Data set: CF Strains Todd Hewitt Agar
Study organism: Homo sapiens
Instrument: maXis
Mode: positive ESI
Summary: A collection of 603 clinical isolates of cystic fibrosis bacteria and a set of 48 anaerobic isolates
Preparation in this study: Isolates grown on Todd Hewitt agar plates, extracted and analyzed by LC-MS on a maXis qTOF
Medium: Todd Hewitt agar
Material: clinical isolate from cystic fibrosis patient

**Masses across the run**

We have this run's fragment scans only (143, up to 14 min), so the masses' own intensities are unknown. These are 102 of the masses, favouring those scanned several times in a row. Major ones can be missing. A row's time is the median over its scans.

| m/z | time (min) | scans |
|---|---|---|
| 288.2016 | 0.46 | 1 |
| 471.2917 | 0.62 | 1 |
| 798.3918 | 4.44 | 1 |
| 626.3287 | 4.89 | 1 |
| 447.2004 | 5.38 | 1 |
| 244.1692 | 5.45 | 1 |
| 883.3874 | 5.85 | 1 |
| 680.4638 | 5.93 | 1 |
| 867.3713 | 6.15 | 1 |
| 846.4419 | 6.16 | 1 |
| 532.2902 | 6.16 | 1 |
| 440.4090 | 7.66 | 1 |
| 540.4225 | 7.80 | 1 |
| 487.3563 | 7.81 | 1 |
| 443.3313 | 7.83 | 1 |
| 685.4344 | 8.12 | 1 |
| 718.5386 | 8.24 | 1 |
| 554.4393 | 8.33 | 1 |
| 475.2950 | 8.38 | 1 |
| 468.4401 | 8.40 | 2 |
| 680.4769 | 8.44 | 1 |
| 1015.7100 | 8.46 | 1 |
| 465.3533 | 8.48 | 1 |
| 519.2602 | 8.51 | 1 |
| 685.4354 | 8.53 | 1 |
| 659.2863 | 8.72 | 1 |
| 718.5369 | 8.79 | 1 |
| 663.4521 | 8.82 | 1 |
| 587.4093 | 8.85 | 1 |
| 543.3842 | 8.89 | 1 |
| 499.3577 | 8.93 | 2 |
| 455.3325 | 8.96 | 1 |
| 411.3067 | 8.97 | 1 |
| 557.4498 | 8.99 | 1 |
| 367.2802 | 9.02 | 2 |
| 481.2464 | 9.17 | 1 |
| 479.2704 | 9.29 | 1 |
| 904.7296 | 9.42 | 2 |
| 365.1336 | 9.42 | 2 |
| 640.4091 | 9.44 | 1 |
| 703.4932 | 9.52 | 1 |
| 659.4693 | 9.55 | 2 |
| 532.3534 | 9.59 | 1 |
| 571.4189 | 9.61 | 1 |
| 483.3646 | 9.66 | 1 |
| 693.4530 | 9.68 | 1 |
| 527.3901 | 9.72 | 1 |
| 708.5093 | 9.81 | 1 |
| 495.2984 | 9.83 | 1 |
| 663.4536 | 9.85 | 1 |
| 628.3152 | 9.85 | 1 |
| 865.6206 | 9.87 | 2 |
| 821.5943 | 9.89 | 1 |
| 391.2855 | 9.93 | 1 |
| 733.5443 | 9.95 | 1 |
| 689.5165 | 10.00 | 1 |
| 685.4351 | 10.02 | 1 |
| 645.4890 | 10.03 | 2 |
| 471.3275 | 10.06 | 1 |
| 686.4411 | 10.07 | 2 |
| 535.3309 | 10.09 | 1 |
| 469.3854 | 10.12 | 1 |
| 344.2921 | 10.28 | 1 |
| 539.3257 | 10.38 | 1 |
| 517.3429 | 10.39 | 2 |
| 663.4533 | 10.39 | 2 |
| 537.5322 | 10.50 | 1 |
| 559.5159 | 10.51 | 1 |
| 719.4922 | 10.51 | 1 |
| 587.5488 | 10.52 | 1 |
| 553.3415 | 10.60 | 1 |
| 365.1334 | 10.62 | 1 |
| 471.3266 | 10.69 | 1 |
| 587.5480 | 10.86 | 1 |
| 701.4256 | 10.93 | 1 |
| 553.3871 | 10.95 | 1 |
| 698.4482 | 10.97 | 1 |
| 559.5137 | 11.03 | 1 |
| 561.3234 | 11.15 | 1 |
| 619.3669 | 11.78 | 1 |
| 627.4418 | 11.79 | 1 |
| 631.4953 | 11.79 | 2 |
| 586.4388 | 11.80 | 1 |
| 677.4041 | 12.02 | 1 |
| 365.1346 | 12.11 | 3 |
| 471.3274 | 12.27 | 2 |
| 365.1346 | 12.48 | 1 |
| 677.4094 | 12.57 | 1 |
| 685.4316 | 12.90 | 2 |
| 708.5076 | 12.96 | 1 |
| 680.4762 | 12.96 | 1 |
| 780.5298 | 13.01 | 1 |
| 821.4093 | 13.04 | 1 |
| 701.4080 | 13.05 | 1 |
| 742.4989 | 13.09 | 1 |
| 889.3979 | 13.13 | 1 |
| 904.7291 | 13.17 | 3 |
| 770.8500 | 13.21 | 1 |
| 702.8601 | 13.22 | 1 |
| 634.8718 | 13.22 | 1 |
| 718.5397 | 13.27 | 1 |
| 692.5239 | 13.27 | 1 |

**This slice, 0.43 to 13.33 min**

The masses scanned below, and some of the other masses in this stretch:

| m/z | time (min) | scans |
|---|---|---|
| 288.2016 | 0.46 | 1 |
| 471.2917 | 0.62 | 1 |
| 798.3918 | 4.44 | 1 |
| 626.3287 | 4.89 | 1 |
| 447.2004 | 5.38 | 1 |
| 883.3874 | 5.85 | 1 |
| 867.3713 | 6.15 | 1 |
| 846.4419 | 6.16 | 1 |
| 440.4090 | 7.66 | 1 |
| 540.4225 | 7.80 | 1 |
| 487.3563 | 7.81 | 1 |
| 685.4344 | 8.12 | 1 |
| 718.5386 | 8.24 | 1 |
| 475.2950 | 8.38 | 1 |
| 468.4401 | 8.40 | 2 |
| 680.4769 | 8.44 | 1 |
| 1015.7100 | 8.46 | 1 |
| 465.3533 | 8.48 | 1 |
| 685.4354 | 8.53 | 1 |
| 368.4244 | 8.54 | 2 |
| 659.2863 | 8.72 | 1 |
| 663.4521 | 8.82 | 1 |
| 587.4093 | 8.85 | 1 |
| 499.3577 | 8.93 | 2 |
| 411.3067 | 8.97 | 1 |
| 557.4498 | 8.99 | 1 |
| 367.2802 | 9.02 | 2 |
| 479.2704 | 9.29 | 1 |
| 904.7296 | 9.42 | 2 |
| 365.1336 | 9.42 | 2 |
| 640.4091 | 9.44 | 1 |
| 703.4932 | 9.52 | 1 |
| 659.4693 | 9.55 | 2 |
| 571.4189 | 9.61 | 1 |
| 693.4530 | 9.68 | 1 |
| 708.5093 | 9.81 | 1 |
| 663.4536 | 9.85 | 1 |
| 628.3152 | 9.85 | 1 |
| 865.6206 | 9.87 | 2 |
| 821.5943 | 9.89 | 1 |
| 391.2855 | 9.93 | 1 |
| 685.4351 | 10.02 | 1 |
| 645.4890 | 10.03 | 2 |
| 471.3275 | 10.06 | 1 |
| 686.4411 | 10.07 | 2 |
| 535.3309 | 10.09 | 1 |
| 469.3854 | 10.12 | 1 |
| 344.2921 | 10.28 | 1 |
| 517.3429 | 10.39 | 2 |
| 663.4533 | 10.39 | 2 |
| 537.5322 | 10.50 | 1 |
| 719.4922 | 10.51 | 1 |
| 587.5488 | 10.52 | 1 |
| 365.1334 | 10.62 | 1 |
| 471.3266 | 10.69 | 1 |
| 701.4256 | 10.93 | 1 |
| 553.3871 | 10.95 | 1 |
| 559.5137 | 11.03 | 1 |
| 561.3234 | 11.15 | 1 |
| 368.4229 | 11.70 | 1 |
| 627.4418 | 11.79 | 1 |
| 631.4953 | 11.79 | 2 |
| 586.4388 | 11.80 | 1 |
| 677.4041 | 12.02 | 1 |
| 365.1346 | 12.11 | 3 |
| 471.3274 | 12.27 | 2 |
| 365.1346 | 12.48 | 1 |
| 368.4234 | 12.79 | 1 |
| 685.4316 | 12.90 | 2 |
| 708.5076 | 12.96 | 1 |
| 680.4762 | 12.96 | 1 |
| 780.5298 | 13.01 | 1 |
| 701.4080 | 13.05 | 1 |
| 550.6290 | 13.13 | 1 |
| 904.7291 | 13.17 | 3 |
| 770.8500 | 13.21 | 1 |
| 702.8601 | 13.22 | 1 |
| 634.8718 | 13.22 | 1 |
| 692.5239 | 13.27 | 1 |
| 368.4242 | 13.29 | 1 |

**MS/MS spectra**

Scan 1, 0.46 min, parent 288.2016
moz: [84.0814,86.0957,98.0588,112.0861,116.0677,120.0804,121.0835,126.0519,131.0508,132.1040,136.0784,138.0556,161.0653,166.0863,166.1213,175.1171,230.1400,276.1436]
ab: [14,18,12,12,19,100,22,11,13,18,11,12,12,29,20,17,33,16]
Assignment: By mass alone: 86.0957 C5H12N+, 84.0814 C5H10N+. Often a marker: 86.0957 (leucine or isoleucine immonium); isomers are possible. Formula: undetermined. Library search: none.

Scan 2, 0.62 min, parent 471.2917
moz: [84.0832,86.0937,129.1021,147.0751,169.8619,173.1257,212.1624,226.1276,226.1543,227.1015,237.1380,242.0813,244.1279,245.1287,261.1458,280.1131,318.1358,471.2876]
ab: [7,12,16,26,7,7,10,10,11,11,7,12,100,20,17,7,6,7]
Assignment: Likely formula C21H38N6O6 ([M+H]+, ion C21H39N6O6+). This scan alone may not settle the call. Estimated probability 0.74.
Candidates for C21H38N6O6 [M+H]+, with the chance of each:
CC(C)C(NC(=O)C(N)CCCCN)C(=O)N1CCCC1C(=O)NC(CCC(N)=O)C(=O)O (in silico), p=0.13
not listed, p=0.87
Annotated peaks:
129.1021 C6H13N2O+
147.0751 C5H11N2O3+
226.1543 C11H20N3O2+
237.1380 C16H17N2+
242.0813 C14H12NO3+
244.1279 C10H18N3O4+
471.2876 precursor

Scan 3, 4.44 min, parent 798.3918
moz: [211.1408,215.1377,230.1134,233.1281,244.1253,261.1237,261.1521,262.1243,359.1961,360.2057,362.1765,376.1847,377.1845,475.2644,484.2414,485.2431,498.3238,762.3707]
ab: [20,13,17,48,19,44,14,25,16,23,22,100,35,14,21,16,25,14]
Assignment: Likely formula C40H55N5O12 ([M+H]+, ion C40H56N5O12+). This scan alone may not settle the call. Estimated probability 0.79.
Annotated peaks:
211.1408 C6H19N4O4+
215.1377 C10H19N2O3+
230.1134 C9H16N3O4+
233.1281 C13H17N2O2+
244.1253 C5H18N5O6+
261.1237 C14H17N2O3+
359.1961 C20H27N2O4+
376.1847 C19H26N3O5+
762.3707 C40H52N5O10+ (2 H2O lost)

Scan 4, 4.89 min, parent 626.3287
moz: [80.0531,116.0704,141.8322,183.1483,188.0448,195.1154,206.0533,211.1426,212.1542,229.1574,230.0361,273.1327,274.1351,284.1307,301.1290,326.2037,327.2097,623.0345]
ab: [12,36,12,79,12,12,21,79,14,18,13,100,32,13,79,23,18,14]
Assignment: Likely formula C31H43N7O7 ([M+H]+, ion C31H44N7O7+). This scan alone may not settle the call. Estimated probability 0.79.
Annotated peaks:
116.0704 C5H10NO2+
183.1483 C10H19N2O+
188.0448 C9H6N3O2+
195.1154 C15H15+
211.1426 C11H19N2O2+
229.1574 C16H21O+

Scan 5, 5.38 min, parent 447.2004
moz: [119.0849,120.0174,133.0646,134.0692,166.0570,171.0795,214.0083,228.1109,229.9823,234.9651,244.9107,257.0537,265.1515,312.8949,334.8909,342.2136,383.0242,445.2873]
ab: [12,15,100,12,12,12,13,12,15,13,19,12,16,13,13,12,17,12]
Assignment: Best ion formula, uncertain: C22H32NaO8+. This scan alone may not settle the call.

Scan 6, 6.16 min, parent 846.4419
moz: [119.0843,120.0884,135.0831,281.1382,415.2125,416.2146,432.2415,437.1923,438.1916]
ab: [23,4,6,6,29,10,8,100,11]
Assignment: Best ion formula, uncertain: C48H64NO12+. Another ion of the same compound would help confirm this. Estimated probability 0.71.
Annotated peaks:
119.0843 C9H11+
281.1382 C15H21O5+
432.2415 C17H38NO11+
438.1916 C25H28NO6+

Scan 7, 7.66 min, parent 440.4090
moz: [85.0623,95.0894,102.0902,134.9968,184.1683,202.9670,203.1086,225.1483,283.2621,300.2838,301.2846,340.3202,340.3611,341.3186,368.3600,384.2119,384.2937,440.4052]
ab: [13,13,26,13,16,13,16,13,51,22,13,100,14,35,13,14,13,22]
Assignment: Best ion formula, uncertain: C27H54NO3+.

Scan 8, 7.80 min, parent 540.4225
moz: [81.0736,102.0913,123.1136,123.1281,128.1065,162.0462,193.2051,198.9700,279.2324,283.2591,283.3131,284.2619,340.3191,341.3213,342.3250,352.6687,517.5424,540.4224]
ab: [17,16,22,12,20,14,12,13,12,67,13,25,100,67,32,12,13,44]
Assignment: Best ion formula, uncertain: C31H58NO6+. This scan alone may not settle the call. Some main peaks are unassigned, so the spectrum may be mixed.

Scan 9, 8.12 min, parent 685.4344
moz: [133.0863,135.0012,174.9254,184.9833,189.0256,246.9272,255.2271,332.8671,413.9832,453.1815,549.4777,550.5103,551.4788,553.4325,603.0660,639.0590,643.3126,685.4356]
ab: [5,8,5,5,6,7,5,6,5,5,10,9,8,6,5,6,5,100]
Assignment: Best ion formula, uncertain: C42H63NaO4P+. Another ion of the same compound would help confirm this.

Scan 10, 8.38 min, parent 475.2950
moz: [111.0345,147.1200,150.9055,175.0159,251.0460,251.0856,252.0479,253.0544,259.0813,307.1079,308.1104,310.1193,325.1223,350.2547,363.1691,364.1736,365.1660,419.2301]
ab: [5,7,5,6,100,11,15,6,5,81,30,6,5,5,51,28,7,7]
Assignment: [M+H]+ of C28H43O4P; best candidate, uncertain: bis(2,4-ditert-butylphenyl) hydrogen phosphate, CC(C)(C)c1ccc(OP(=O)(O)Oc2ccc(C(C)(C)C)cc2C(C)(C)C)c(C(C)(C)C)c1. Estimated probability 0.67.
Candidates for C28H43O4P [M+H]+, with the chance of each:
bis(2,4-ditert-butylphenyl) hydrogen phosphate, CC(C)(C)c1ccc(OP(=O)(O)Oc2ccc(C(C)(C)C)cc2C(C)(C)C)c(C(C)(C)C)c1, p=0.67
not listed, p=0.33
Annotated peaks:
251.0460 C12H12O4P+
307.1079 C16H20O4P+
363.1691 C20H28O4P+
419.2301 C24H36O4P+ (C4H8 lost)

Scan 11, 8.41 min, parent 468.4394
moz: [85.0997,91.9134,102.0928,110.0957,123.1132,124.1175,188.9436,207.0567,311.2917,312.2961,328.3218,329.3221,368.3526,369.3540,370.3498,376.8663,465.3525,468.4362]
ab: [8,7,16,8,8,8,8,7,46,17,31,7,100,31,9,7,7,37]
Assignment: Best ion formula, uncertain: C29H58NO3+. This scan alone may not settle the call. Estimated probability 0.84.
Annotated peaks:
85.0997 C6H13+
110.0957 C7H12N+
311.2917 C20H39O2+
328.3218 C20H42NO2+
368.3526 C23H46NO2+
468.4362 precursor

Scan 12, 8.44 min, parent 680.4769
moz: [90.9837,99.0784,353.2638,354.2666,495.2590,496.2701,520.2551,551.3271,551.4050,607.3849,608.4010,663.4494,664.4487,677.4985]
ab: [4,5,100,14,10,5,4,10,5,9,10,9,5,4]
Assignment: Best ion formula, uncertain: C42H67NO4P+.

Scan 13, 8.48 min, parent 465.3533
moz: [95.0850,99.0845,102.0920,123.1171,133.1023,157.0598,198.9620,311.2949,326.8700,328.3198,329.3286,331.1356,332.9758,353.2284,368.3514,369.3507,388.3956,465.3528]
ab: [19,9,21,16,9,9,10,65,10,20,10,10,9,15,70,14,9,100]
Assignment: By mass alone: 123.1171 C9H15+, 102.0920 C5H12NO+, 95.0850 C7H11+. Formula: undetermined. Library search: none.

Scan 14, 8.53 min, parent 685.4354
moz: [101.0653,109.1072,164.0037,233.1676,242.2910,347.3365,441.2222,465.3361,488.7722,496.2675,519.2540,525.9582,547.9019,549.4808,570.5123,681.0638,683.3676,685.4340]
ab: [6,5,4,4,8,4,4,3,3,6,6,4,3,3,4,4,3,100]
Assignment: Composition C42H63NaO4P+; not identified further. Another ion of the same compound would help confirm this.

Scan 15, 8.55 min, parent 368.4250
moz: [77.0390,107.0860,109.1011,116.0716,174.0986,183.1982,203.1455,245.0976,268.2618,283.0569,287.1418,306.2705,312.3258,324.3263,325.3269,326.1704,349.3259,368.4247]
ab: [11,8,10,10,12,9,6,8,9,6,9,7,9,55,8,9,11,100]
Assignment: Best ion formula, uncertain: C25H54N+. This scan alone may not settle the call.

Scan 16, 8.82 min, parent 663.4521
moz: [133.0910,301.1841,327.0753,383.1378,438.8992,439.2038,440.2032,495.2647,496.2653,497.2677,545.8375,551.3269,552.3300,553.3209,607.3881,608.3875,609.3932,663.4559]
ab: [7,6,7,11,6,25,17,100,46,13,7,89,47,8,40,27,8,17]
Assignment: [M+H]+ of C42H63O4P; best candidate, uncertain: Tris(2,4-di-tert-butylphenyl)phosphate, CC(C)(C)c1ccc(OP(=O)(Oc2ccc(C(C)(C)C)cc2C(C)(C)C)Oc2ccc(C(C)(C)C)cc2C(C)(C)C)c(C(C)(C)C)c1. Estimated probability 0.57.
Candidates for C42H63O4P [M+H]+, with the chance of each:
Tris(2,4-di-tert-butylphenyl)phosphate, CC(C)(C)c1ccc(OP(=O)(Oc2ccc(C(C)(C)C)cc2C(C)(C)C)Oc2ccc(C(C)(C)C)cc2C(C)(C)C)c(C(C)(C)C)c1, p=0.57
not listed, p=0.43
Annotated peaks:
327.0753 C18H16O4P+
383.1378 C22H24O4P+
439.2038 C26H32O4P+
495.2647 C30H40O4P+
551.3269 C34H48O4P+
607.3881 C38H56O4P+ (C4H8 lost)
663.4559 precursor

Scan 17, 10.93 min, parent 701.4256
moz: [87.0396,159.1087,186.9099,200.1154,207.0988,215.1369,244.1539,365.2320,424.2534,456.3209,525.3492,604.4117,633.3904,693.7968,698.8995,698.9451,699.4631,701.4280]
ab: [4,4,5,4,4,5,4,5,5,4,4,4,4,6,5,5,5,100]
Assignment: Best ion formula, uncertain: C40H61O10+. This scan alone may not settle the call.

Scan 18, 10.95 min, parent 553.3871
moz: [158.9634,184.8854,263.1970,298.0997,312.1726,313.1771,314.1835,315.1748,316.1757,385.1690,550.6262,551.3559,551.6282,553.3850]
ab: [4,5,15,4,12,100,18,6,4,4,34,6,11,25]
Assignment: Best ion formula, uncertain: C30H58NaO5S+. Estimated probability 0.59.
Candidates for C30H58O5S [M+Na]+, with the chance of each:
Didodecyl 3,3'-sulphinylbispropionate, CCCCCCCCCCCCOC(=O)CC[S+]([O-])CCC(=O)OCCCCCCCCCCCC, p=0.48
not listed, p=0.52
Annotated peaks:
263.1970 C15H28NaO2+
313.1771 C15H30NaO3S+
553.3850 precursor

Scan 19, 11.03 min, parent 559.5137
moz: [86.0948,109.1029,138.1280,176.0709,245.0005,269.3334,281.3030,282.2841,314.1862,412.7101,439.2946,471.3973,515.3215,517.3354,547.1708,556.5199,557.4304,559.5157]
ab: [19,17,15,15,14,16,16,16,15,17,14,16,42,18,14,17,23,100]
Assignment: Best ion formula, uncertain: C34H68N2NaO2+. Another ion of the same compound would help confirm this. Some main peaks are unassigned, so the spectrum may be mixed.

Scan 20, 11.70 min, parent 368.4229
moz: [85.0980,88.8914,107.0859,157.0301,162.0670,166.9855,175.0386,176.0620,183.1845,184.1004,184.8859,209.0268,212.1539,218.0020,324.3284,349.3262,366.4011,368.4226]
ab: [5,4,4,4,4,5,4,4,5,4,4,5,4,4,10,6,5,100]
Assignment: Best ion formula, uncertain: C25H54N+. This scan alone may not settle the call.

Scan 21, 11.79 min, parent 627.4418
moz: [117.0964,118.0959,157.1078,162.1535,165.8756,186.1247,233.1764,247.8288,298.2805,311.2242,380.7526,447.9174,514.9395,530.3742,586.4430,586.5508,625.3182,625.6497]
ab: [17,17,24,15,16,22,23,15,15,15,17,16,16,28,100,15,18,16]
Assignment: By mass alone: 118.0959 C4H12N3O+. Formula: undetermined. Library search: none.

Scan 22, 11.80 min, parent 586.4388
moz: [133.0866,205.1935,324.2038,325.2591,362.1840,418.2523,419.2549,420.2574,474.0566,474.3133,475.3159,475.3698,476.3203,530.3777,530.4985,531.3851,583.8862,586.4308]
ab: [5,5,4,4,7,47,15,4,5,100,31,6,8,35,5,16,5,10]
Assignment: Likely formula C36H60NO3P ([M+H]+, ion C36H61NO3P+). Estimated probability 0.78.
Candidates for C36H60NO3P [M+H]+, with the chance of each:
CCCCN(CCCC)P(=O)(Oc1ccc(C(C)(C)C)cc1C(C)(C)C)Oc1ccc(C(C)(C)C)cc1C(C)(C)C (in silico), p=0.11
CC(C)(C)c1cc(C(C)(C)C)c(OP(N)(=O)Oc2c(C(C)(C)C)cc(C(C)(C)C)cc2C(C)(C)C)c(C(C)(C)C)c1 (in silico), p=0.03
not listed, p=0.86
Annotated peaks:
205.1935 C15H25+
362.1840 C20H29NO3P+
418.2523 C24H37NO3P+
474.3133 C28H45NO3P+
530.3777 C32H53NO3P+ (C4H8 lost)
586.4308 precursor

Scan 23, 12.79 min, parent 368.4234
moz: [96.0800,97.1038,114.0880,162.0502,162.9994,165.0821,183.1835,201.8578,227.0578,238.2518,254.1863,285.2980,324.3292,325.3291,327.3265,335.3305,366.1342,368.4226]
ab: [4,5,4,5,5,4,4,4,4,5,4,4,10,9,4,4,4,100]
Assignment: Best ion formula, uncertain: C25H54N+. This scan alone may not settle the call.

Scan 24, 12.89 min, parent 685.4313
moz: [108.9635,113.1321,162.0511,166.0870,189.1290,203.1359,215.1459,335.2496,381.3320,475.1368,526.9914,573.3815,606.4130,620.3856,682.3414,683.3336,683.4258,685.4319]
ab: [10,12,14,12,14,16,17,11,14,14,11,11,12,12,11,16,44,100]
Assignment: Composition C42H63NaO4P+; not identified further. Another ion of the same compound would help confirm this.

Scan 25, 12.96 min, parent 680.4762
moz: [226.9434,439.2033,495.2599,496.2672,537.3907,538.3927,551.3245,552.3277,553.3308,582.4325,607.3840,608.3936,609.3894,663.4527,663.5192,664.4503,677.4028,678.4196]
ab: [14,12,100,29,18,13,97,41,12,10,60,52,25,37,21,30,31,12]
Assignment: Best ion formula, uncertain: C42H67NO4P+. Estimated probability 0.86.
Annotated peaks:
439.2033 C26H32O4P+
551.3245 C34H48O4P+
607.3840 C38H56O4P+ (C4H11N lost)
663.4527 C42H64O4P+ (NH3 lost)
664.4503 C41H63NO4P+ (CH4 lost)

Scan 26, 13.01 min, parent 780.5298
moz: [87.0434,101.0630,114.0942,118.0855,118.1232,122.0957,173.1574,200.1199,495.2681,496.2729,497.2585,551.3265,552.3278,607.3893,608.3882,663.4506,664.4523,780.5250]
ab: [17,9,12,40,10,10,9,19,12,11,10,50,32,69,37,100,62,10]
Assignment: By mass alone: 118.1232 C6H16NO+, 118.0855 C5H12NO2+, 87.0434 C4H7O2+. Formula: undetermined. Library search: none.

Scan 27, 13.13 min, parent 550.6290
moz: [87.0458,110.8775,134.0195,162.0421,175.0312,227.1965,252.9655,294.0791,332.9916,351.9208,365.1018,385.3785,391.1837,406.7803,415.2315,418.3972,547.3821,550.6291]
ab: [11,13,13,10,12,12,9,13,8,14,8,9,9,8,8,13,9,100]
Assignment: Best ion formula, uncertain: C38H80N+. Some main peaks are unassigned, so the spectrum may be mixed.

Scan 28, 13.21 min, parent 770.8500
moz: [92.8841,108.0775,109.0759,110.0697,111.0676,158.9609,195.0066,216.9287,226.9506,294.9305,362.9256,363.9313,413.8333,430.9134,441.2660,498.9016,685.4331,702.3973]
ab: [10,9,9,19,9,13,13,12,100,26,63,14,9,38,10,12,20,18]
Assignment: By mass alone: 109.0759 C6H9N2+. Formula: undetermined. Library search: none.

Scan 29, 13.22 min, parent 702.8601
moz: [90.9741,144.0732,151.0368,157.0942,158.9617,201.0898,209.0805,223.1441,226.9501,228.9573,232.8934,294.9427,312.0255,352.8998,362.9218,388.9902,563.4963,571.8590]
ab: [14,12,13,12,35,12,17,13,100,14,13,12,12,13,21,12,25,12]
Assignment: Reads as salt cluster ion. This scan alone may not settle the call. Estimated probability 0.80.

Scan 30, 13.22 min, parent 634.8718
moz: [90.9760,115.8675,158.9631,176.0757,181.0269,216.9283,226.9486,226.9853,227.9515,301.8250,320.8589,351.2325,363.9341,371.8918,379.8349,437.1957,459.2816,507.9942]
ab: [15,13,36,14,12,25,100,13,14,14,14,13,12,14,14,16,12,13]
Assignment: Reads as salt cluster ion. This scan alone may not settle the call. Estimated probability 0.75.

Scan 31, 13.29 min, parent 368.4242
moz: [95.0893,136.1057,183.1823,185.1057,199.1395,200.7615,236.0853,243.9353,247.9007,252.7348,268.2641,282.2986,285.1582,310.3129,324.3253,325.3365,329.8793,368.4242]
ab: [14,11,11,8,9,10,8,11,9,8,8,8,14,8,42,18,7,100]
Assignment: Best ion formula, uncertain: C25H54N+. This scan alone may not settle the call. Some main peaks are unassigned, so the spectrum may be mixed.

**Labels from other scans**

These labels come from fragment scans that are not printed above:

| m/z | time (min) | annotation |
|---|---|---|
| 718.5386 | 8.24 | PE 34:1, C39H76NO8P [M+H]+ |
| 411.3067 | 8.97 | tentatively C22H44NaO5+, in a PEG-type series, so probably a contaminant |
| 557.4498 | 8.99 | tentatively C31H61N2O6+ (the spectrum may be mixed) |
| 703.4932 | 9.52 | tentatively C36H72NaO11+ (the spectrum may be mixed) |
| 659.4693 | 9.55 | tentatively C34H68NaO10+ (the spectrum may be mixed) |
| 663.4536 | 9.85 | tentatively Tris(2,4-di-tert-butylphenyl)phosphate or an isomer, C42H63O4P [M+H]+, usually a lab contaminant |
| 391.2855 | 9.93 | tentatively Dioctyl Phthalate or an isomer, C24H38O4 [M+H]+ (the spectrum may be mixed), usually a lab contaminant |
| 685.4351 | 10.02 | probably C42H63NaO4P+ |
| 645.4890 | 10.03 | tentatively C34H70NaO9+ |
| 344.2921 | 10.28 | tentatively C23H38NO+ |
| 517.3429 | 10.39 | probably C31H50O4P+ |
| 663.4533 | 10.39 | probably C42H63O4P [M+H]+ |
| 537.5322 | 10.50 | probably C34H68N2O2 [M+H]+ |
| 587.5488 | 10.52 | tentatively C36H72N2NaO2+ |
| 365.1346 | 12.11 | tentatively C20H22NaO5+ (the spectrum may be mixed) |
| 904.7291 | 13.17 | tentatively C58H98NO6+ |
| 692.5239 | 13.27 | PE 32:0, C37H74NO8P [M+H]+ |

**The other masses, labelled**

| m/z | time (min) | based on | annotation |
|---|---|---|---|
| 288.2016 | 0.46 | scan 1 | unknown |
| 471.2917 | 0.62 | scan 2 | probably C21H38N6O6 [M+H]+ |
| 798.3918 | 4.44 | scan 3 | probably C40H55N5O12 [M+H]+ |
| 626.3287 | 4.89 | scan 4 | probably C31H43N7O7 [M+H]+ |
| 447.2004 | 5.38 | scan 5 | tentatively C22H32NaO8+ |
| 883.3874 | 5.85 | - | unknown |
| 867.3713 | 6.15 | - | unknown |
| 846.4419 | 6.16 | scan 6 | tentatively C48H64NO12+ |
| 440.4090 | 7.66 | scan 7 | tentatively C27H54NO3+ |
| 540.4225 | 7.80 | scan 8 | tentatively C31H58NO6+ (the spectrum may be mixed) |
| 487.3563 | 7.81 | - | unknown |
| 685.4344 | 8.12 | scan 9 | tentatively C42H63NaO4P+ |
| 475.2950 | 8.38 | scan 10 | tentatively bis(2,4-ditert-butylphenyl) hydrogen phosphate, C28H43O4P [M+H]+, usually a lab contaminant |
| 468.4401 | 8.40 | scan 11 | tentatively C29H58NO3+ |
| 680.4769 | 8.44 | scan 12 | tentatively C42H67NO4P+ |
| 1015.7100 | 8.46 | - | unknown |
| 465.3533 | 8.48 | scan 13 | unknown |
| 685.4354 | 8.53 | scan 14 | probably C42H63NaO4P+ |
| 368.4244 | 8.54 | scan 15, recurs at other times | tentatively C25H54N+ (perhaps background, or a peak's tail) |
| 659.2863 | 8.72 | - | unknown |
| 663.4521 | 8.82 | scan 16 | tentatively Tris(2,4-di-tert-butylphenyl)phosphate, C42H63O4P [M+H]+, usually a lab contaminant |
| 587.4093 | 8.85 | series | probably an ethoxylated polymer, one of a series 44.026 Da apart in neutral mass |
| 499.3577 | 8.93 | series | probably an ethoxylated polymer, one of a series 44.026 Da apart in neutral mass |
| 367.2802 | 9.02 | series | probably an ethoxylated polymer, one of a series 44.026 Da apart in neutral mass |
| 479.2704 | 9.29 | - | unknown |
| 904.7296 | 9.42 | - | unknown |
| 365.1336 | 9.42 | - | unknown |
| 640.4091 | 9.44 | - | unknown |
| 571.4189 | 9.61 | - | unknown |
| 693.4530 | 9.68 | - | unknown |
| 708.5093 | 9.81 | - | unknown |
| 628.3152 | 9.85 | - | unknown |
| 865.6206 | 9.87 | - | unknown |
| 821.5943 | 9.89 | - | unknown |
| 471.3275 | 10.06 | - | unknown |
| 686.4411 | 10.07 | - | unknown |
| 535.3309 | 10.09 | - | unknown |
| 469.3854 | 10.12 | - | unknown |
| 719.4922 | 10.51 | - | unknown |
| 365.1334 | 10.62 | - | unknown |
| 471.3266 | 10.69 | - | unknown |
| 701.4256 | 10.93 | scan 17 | tentatively C40H61O10+ |
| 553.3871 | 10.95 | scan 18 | tentatively C30H58NaO5S+ |
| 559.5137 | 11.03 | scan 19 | tentatively C34H68N2NaO2+ (the spectrum may be mixed) |
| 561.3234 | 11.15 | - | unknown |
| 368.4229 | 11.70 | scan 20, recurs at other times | tentatively C25H54N+ (perhaps background, or a peak's tail) |
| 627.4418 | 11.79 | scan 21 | unknown |
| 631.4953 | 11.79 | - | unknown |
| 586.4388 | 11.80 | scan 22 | probably C36H60NO3P [M+H]+ |
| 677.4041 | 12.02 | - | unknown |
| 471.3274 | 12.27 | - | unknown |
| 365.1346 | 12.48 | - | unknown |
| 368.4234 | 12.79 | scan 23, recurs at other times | tentatively C25H54N+ (perhaps background, or a peak's tail) |
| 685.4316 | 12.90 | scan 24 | probably C42H63NaO4P+ |
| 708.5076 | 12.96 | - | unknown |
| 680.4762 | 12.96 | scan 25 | tentatively C42H67NO4P+ |
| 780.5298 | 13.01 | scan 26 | unknown |
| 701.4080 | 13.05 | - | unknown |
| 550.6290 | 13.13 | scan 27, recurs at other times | tentatively C38H80N+ (the spectrum may be mixed) (perhaps background, or a peak's tail) |
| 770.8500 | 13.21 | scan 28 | unknown |
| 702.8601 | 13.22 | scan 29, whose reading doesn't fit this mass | unknown |
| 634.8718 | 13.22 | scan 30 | probably a salt cluster ion |
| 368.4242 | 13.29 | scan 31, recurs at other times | tentatively C25H54N+ (the spectrum may be mixed) (perhaps background, or a peak's tail) |